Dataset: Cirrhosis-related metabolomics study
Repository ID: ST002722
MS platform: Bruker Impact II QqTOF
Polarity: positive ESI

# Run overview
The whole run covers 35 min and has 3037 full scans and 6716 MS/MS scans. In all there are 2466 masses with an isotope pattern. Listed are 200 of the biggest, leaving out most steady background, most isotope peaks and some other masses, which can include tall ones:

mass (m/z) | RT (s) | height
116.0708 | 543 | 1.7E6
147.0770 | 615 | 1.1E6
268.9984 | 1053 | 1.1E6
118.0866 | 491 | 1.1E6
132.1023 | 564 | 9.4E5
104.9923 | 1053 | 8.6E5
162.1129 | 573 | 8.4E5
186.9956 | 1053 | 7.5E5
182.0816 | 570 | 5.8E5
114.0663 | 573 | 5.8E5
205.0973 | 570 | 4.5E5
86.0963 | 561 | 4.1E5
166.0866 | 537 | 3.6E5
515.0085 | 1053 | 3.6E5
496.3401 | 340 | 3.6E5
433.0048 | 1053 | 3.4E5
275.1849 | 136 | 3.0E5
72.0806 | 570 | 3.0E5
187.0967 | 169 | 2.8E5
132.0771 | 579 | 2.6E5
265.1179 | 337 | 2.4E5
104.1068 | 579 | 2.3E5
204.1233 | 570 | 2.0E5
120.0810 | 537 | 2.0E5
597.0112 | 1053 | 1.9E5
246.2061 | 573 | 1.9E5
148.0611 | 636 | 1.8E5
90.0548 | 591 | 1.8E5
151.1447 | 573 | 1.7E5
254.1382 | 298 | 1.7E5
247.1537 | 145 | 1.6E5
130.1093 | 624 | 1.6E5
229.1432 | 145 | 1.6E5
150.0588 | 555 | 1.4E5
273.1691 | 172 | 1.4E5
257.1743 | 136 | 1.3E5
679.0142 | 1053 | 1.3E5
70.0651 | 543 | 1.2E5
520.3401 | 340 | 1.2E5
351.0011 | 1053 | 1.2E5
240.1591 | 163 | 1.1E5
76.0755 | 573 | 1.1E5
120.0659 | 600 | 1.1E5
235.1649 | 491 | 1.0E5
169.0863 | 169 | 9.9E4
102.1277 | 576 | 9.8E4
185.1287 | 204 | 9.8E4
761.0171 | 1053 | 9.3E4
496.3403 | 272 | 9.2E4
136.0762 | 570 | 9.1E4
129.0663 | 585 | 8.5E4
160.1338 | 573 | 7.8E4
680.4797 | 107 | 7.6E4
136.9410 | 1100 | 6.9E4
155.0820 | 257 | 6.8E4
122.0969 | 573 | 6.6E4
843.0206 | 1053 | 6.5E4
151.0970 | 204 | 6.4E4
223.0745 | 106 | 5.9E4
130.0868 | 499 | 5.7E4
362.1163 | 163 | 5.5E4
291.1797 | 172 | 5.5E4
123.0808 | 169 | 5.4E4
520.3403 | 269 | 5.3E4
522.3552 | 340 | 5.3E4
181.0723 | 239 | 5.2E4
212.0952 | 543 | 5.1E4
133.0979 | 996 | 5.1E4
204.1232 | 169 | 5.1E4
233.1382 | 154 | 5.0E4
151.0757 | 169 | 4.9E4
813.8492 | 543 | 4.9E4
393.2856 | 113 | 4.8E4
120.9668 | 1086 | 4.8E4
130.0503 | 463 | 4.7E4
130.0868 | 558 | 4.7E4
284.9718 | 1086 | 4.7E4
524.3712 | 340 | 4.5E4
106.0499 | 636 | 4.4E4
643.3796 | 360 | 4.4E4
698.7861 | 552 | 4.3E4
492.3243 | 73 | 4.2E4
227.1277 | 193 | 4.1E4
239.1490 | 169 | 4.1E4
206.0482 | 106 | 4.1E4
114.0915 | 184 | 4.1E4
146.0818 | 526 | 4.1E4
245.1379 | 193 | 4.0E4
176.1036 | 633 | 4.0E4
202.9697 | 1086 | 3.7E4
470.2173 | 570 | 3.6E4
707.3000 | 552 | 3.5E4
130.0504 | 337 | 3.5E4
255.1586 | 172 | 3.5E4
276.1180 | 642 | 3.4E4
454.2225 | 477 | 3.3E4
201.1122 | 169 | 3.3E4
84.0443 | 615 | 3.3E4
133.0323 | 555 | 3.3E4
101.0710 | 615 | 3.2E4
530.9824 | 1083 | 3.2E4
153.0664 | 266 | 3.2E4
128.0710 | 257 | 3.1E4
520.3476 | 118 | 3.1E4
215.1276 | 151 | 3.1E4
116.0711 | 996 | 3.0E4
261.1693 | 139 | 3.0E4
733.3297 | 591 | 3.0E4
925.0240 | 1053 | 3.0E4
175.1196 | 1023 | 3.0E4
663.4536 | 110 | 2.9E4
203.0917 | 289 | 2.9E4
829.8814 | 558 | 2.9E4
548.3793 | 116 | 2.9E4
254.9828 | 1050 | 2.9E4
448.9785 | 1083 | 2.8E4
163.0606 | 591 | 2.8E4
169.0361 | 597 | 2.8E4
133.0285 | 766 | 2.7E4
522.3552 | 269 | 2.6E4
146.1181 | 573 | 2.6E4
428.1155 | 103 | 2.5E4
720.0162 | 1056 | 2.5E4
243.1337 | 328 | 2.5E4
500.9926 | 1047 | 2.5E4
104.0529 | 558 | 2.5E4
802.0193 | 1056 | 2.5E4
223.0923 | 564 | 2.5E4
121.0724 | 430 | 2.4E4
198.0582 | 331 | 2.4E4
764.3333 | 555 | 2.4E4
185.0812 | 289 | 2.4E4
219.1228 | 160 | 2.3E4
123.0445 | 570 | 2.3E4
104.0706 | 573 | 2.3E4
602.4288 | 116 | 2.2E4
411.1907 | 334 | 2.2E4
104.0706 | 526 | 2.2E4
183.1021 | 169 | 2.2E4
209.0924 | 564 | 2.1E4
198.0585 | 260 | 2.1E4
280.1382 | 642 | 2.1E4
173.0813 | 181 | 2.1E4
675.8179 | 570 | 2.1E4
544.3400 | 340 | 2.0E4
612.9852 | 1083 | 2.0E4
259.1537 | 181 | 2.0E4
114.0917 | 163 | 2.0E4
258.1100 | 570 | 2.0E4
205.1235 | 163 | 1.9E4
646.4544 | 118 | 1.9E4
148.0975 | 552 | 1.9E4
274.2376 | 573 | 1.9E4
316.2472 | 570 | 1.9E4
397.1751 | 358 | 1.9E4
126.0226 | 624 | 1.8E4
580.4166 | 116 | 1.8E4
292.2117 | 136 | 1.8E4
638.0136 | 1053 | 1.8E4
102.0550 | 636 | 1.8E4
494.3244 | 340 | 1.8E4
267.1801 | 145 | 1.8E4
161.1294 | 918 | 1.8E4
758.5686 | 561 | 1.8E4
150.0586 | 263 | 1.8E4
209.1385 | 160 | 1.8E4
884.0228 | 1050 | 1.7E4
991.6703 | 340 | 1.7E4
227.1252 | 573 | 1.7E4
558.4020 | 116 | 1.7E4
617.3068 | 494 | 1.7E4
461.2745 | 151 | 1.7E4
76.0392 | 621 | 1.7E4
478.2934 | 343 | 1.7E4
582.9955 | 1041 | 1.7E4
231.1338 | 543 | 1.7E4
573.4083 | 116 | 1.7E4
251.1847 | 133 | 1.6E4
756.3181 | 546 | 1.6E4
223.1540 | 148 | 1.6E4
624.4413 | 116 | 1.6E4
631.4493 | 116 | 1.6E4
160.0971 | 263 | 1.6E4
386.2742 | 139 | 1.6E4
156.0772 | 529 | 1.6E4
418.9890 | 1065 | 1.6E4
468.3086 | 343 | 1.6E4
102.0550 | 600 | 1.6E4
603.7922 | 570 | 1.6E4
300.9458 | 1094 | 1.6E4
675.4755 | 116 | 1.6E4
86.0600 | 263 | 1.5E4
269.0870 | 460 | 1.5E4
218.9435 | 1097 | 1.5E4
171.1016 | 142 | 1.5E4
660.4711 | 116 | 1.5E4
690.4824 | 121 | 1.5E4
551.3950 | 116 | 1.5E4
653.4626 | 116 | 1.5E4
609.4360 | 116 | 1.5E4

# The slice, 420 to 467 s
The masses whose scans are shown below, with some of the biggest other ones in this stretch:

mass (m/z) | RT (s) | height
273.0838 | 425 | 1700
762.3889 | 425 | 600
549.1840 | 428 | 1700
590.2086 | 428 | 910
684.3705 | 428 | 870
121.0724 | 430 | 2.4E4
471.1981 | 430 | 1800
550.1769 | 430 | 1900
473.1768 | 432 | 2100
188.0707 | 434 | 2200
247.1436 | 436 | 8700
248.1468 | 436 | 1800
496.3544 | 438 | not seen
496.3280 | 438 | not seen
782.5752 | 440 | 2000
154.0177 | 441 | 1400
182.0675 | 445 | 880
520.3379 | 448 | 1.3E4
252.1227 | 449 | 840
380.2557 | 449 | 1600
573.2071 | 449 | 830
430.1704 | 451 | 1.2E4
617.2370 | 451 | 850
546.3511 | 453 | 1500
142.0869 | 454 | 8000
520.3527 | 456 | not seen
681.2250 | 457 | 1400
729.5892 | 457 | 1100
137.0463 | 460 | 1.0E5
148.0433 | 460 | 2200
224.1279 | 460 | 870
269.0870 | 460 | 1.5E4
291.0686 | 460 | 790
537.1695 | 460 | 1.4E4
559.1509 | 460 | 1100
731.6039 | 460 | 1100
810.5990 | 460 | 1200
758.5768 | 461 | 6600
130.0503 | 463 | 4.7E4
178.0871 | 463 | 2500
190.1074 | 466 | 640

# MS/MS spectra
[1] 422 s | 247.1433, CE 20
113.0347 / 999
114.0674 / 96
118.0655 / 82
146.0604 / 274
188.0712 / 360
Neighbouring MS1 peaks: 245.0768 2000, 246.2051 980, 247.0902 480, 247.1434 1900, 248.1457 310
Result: The ion is C14H19N2O2+. Estimated probability 0.94.
Peaks: 113.0347 = C4H5N2O2+ (loss of C10H14); 118.0655 = C8H8N+ (loss of C6H11NO2); 146.0604 = C9H8NO+ (loss of C5H11NO); 188.0712 = C11H10NO2+ (loss of C3H9N)

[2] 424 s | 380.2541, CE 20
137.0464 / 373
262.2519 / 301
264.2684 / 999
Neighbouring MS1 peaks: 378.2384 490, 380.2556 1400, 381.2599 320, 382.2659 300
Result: The ion is C18H39NO5P+. A better scan would help confirm this.

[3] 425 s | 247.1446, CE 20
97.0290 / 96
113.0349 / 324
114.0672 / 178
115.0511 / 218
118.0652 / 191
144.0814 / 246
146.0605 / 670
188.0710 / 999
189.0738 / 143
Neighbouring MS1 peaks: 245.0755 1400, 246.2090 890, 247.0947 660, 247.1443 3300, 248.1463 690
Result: The ion is C14H19N2O2+. Estimated probability 1.00. Class: Carboxylic acids and derivatives.
Peaks: 97.0290 = C5H5O2+ (loss of C9H14N2); 113.0349 = C4H5N2O2+ (loss of C10H14); 115.0511 = C4H7N2O2+ (loss of C10H12); 118.0652 = C8H8N+ (loss of C6H11NO2); 144.0814 = C10H10N+ (loss of C4H9NO2); 146.0605 = C9H8NO+ (loss of C5H11NO); 188.0710 = C11H10NO2+ (loss of C3H9N)

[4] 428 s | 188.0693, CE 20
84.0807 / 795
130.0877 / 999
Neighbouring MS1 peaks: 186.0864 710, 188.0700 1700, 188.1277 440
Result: Appears at about the same time as scan 1, whose fragments include this mass, so it may be a piece broken off in the ion source. Without that clue: The ion is C11H10NO2+. A better scan would help confirm this. Much of the strong signal is not assigned to this ion.

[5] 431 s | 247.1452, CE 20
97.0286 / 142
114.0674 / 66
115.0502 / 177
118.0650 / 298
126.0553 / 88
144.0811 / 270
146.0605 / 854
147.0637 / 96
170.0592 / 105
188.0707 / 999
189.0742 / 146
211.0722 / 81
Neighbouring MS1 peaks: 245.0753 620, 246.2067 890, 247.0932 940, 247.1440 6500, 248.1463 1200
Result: The ion is C14H19N2O2+. Estimated probability 1.00. Class: Carboxylic acids and derivatives.
Peaks: 97.0286 = C5H5O2+ (loss of C9H14N2); 115.0502 = C4H7N2O2+ (loss of C10H12); 118.0650 = C8H8N+ (loss of C6H11NO2); 126.0553 = C6H8NO2+ (loss of C8H11N); 144.0811 = C10H10N+ (loss of C4H9NO2); 146.0605 = C9H8NO+ (loss of C5H11NO); 170.0592 = C11H8NO+; 188.0707 = C11H10NO2+ (loss of C3H9N)

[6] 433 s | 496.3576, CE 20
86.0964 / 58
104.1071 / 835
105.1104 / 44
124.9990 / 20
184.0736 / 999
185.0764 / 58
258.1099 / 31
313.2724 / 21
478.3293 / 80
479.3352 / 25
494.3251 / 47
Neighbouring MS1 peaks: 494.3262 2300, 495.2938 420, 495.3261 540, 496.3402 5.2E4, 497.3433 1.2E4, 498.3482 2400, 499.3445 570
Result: Fragments with one fitting formula: 104.1071 C5H14NO+, 86.0964 C5H12N+.

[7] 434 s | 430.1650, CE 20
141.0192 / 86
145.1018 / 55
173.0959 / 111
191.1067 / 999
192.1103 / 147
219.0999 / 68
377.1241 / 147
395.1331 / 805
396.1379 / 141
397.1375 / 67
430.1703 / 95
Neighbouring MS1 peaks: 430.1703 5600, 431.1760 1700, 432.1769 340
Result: Ranked ion formulas (unconfirmed): C17H29NNaO10+, score 0.19.

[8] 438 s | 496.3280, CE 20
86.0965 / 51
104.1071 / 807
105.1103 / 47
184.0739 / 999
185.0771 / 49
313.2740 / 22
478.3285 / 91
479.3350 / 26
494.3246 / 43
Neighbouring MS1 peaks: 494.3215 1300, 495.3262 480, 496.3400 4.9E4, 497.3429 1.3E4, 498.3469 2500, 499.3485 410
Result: Fragments with one fitting formula: 104.1071 C5H14NO+, 86.0965 C5H12N+.

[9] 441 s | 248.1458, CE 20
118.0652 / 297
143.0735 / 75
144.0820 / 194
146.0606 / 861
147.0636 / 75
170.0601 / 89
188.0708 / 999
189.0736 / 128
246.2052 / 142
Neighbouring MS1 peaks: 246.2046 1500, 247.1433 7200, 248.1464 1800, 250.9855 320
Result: Tentative composition C14H19N2O2+. What was isolated is the M+1 isotope of that ion. Estimated probability 0.64.

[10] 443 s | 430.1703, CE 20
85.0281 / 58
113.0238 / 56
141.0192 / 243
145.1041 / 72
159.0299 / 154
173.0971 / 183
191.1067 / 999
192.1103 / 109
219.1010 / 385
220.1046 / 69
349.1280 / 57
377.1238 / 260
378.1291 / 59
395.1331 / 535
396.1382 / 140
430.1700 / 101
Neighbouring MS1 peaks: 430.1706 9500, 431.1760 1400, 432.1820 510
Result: C19H28NO10+; most likely C19H24O10 as [M+NH4]+. No structure assigned. Estimated probability 0.96.
Peaks: 85.0281 = C4H5O2+; 113.0238 = C5H5O3+; 141.0192 = C6H5O4+; 159.0299 = C6H7O5+; 173.0971 = C12H13O+; 191.1067 = C12H15O2+; 219.1010 = C13H15O3+; 349.1280 = C18H21O7+; 377.1238 = C19H21O8+ (loss of 2 H2O + NH3); 395.1331 = C19H23O9+ (loss of H2O + NH3); 430.1700 = C19H28NO10+ precursor
Candidates for C19H24O10 [M+NH4]+, with the chance of each: CC(Cc1ccc(C(C)C(=O)OC2OC(C(=O)O)C(O)C(O)C2O)cc1)C(=O)O, p=16%; none of these, p=84%

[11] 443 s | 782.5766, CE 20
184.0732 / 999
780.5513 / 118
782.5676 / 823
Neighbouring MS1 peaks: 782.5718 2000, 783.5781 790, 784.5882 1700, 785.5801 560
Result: Tentative composition C42H82NNaO8P+. Another ion of the same compound would help confirm this. Estimated probability 0.87.

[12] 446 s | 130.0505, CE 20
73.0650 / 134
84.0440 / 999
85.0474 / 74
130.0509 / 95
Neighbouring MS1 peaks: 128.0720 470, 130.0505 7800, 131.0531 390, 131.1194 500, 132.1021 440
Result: The ion is C5H8NO3+. Estimated probability 0.98. Class: Carboxylic acids and derivatives.
Peaks: 84.0440 = C4H6NO+ (loss of CH2O2); 130.0509 = C5H8NO3+ precursor
Candidates for C5H7NO3 [M+H]+, with the chance of each: Pyroglutamic acid, O=C1CCC(C(=O)O)N1, p=26%; 4-Oxoproline, O=C1CNC(C(=O)O)C1, p=7%; 3,4-dihydro-2H-1,4-oxazine-3-carboxylic acid, O=C(O)C1COC=CN1, p=6%; none of these, p=61%

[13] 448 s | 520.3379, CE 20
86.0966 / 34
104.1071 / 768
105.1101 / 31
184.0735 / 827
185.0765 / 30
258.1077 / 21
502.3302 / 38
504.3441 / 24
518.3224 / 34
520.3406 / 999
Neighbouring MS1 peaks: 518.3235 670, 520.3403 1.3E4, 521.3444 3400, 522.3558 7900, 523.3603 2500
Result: Level 3: LPC 18:2 | C26H50NO7P | [M+H]+.
Peaks: 86.0966 = C5H12N+; 104.1071 = C5H14NO+; 184.0735 = C5H15NO4P+; 502.3302 = C26H49NO6P+ (loss of H2O); 520.3406 = C26H51NO7P+ precursor

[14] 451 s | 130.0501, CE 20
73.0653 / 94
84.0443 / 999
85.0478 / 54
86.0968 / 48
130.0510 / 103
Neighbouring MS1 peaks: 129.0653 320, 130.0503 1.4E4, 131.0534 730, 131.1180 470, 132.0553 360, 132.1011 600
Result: The ion is C5H8NO3+. Estimated probability 0.98. Class: Carboxylic acids and derivatives.
Peaks: 84.0443 = C4H6NO+ (loss of CH2O2); 130.0510 = C5H8NO3+ precursor
Candidates for C5H7NO3 [M+H]+, with the chance of each: Pyroglutamic acid, O=C1CCC(C(=O)O)N1, p=26%; 4-Oxoproline, O=C1CNC(C(=O)O)C1, p=7%; 3,4-dihydro-2H-1,4-oxazine-3-carboxylic acid, O=C(O)C1COC=CN1, p=6%; none of these, p=61%

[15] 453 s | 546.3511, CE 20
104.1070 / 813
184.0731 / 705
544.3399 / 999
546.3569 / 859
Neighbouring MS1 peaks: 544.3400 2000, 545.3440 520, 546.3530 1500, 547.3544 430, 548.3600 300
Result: The ion is C28H53NO7P+. Estimated probability 0.99. Class: Glycerophospholipids.
Peaks: 104.1070 = C5H14NO+; 184.0731 = C5H15NO4P+; 546.3569 = C28H53NO7P+ precursor

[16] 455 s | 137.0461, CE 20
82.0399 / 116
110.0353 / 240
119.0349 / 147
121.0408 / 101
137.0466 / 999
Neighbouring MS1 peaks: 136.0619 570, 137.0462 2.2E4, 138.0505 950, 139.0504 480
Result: C5H5N4O+; most likely C5H4N4O as [M+H]+. No structure assigned. Estimated probability 0.95.
Peaks: 82.0399 = C3H4N3+ (loss of C2HNO); 110.0353 = C4H4N3O+ (loss of HCN); 119.0349 = C5H3N4+ (loss of H2O); 137.0466 = C5H5N4O+ precursor
Candidates for C5H4N4O [M+H]+, with the chance of each: Hypoxanthine, Oc1ncnc2nc[nH]c12, p=32%; 3,4-dihydroimidazo[4,5-b]pyrazin-5-one, O=c1cnc2nc[nH]c2[nH]1, p=8%; Allopurinol, Oc1ncnc2n[nH]cc12, p=6%; none of these, p=54%

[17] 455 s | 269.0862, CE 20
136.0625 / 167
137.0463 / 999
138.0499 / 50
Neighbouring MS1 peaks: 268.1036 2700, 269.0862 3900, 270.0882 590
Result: [M+H]+ of C10H12N4O5: Inosine, O=c1nc[nH]c2c1ncn2C1OC(CO)C(O)C1O. Estimated probability 0.91. Class: Purine nucleosides.
Peaks: 136.0625 = C4H10NO4+ (loss of C6H3N3O); 137.0463 = C5H5N4O+ from *n1cnc2c(=O)nc[nH]c21
Candidates for C10H12N4O5 [M+H]+, with the chance of each: Inosine, O=c1nc[nH]c2c1ncn2C1OC(CO)C(O)C1O, p=91%; none of these, p=9%

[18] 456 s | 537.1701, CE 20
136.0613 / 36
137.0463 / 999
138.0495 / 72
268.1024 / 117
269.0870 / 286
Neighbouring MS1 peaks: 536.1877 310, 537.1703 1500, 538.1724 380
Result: Elutes with scan 17, and the two masses fit one molecule, C10H12N4O5, as [M+H]+ there and [2M+H]+ here. That would make the ion C20H25N8O10+.

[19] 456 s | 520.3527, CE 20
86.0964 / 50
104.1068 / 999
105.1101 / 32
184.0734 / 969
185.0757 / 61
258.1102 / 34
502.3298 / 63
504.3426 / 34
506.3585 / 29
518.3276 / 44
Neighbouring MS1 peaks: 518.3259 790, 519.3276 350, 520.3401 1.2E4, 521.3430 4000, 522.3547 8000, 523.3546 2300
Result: Fragments with one fitting formula: 104.1068 C5H14NO+, 86.0964 C5H12N+.

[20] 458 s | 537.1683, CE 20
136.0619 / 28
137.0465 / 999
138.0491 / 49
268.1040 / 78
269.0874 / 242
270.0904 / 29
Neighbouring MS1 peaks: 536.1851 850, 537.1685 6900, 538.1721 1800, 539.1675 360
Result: Appears at about the same time as scan 17, and together they fit one molecule, C10H12N4O5, as [M+H]+ there and [2M+H]+ here. So this ion is probably C20H25N8O10+.

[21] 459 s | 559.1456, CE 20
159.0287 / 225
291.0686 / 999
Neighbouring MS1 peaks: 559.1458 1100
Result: Comes out with scan 17, and the two masses fit one molecule, C10H12N4O5, as [M+H]+ there and [2M+Na]+ here. The ion is then C20H24N8NaO10+.

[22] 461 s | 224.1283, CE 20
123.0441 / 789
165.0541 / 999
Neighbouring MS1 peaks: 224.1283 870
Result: [M]+ of C12H18NO3; best candidate, uncertain: tyrosine betaine, C[N+](C)(C)C(Cc1ccc(O)cc1)C(=O)O. A better scan would help confirm this. Estimated probability 0.67.
Peaks: 123.0441 = C7H7O2+ (loss of C5H11NO); 165.0541 = C9H9O3+ (loss of C3H9N)
Candidates for C12H18NO3 [M]+, with the chance of each: tyrosine betaine, C[N+](C)(C)C(Cc1ccc(O)cc1)C(=O)O, p=67%; none of these, p=33%

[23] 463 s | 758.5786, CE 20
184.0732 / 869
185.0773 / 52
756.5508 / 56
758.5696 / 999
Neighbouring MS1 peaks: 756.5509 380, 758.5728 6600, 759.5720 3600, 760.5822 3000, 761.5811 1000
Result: [M+H]+ of PC 34:2, C42H80NO8P. Estimated probability 0.96.
Peaks: 184.0732 = C5H15NO4P+; 758.5696 = C42H81NO8P+ precursor

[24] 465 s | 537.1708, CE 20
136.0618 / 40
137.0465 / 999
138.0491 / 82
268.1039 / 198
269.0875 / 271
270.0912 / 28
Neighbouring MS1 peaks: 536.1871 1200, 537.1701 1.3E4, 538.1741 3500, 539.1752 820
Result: Elutes with scan 17, and the two masses fit one molecule, C10H12N4O5, as [M+H]+ there and [2M+H]+ here. The ion is then C20H25N8O10+.

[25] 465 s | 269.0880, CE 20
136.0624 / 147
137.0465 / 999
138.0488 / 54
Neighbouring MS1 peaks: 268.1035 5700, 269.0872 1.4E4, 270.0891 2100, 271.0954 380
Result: [M+H]+ of C10H12N4O5: Inosine, O=c1nc[nH]c2c1ncn2C1OC(CO)C(O)C1O. Estimated probability 0.91. Class: Purine nucleosides.
Peaks: 136.0624 = C4H10NO4+ (loss of C6H3N3O); 137.0465 = C5H5N4O+ from *n1cnc2c(=O)nc[nH]c21
Candidates for C10H12N4O5 [M+H]+, with the chance of each: Inosine, O=c1nc[nH]c2c1ncn2C1OC(CO)C(O)C1O, p=91%; none of these, p=9%

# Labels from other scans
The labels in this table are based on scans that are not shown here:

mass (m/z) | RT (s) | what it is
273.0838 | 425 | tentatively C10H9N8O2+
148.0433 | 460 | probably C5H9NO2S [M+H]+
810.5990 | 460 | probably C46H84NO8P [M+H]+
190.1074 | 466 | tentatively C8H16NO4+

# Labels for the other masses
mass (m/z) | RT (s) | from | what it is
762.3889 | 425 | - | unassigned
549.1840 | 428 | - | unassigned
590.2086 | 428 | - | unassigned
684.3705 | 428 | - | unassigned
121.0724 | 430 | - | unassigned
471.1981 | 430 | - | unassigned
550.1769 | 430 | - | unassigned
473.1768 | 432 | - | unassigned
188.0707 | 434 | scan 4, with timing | C11H10NO2+, probably an in-source fragment of the molecule that gives 247.1436 (C14H19N2O2+)
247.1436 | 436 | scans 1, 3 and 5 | C14H19N2O2+
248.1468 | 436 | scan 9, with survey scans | probably an isotope peak of 247.1436
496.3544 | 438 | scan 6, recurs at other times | unassigned (perhaps background, or a peak's tail)
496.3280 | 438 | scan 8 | unassigned
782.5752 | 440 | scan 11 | tentatively C42H82NNaO8P+
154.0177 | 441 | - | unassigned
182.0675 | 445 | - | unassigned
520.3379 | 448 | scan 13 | LPC 18:2, C26H50NO7P [M+H]+
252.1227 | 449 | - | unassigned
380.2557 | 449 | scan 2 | probably C18H39NO5P+
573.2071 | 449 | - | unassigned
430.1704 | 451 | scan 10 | probably C19H24O10 [M+NH4]+
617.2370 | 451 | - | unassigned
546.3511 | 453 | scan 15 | C28H53NO7P+
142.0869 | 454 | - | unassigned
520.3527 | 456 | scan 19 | unassigned
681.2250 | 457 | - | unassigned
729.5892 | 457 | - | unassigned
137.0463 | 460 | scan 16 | probably C5H4N4O [M+H]+
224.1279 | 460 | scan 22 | tentatively tyrosine betaine, C12H18NO3 [M]+
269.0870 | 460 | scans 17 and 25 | Inosine, C10H12N4O5 [M+H]+
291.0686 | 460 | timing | probably [M+Na]+ of the molecule that gives 269.0870 (Inosine)
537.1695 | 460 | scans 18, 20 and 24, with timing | probably [2M+H]+ of the molecule that gives 269.0870 (Inosine)
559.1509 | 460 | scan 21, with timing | probably [2M+Na]+ of the molecule that gives 269.0870 (Inosine)
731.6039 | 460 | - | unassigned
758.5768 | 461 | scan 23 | PC 34:2, C42H80NO8P [M+H]+
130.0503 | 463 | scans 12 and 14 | C5H8NO3+
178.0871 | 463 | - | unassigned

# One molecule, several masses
- At 460 s, 4 masses probably come from one molecule, Inosine (C10H12N4O5): 269.0870 [M+H]+, 291.0686 [M+Na]+, 537.1695 [2M+H]+ and 559.1509 [2M+Na]+.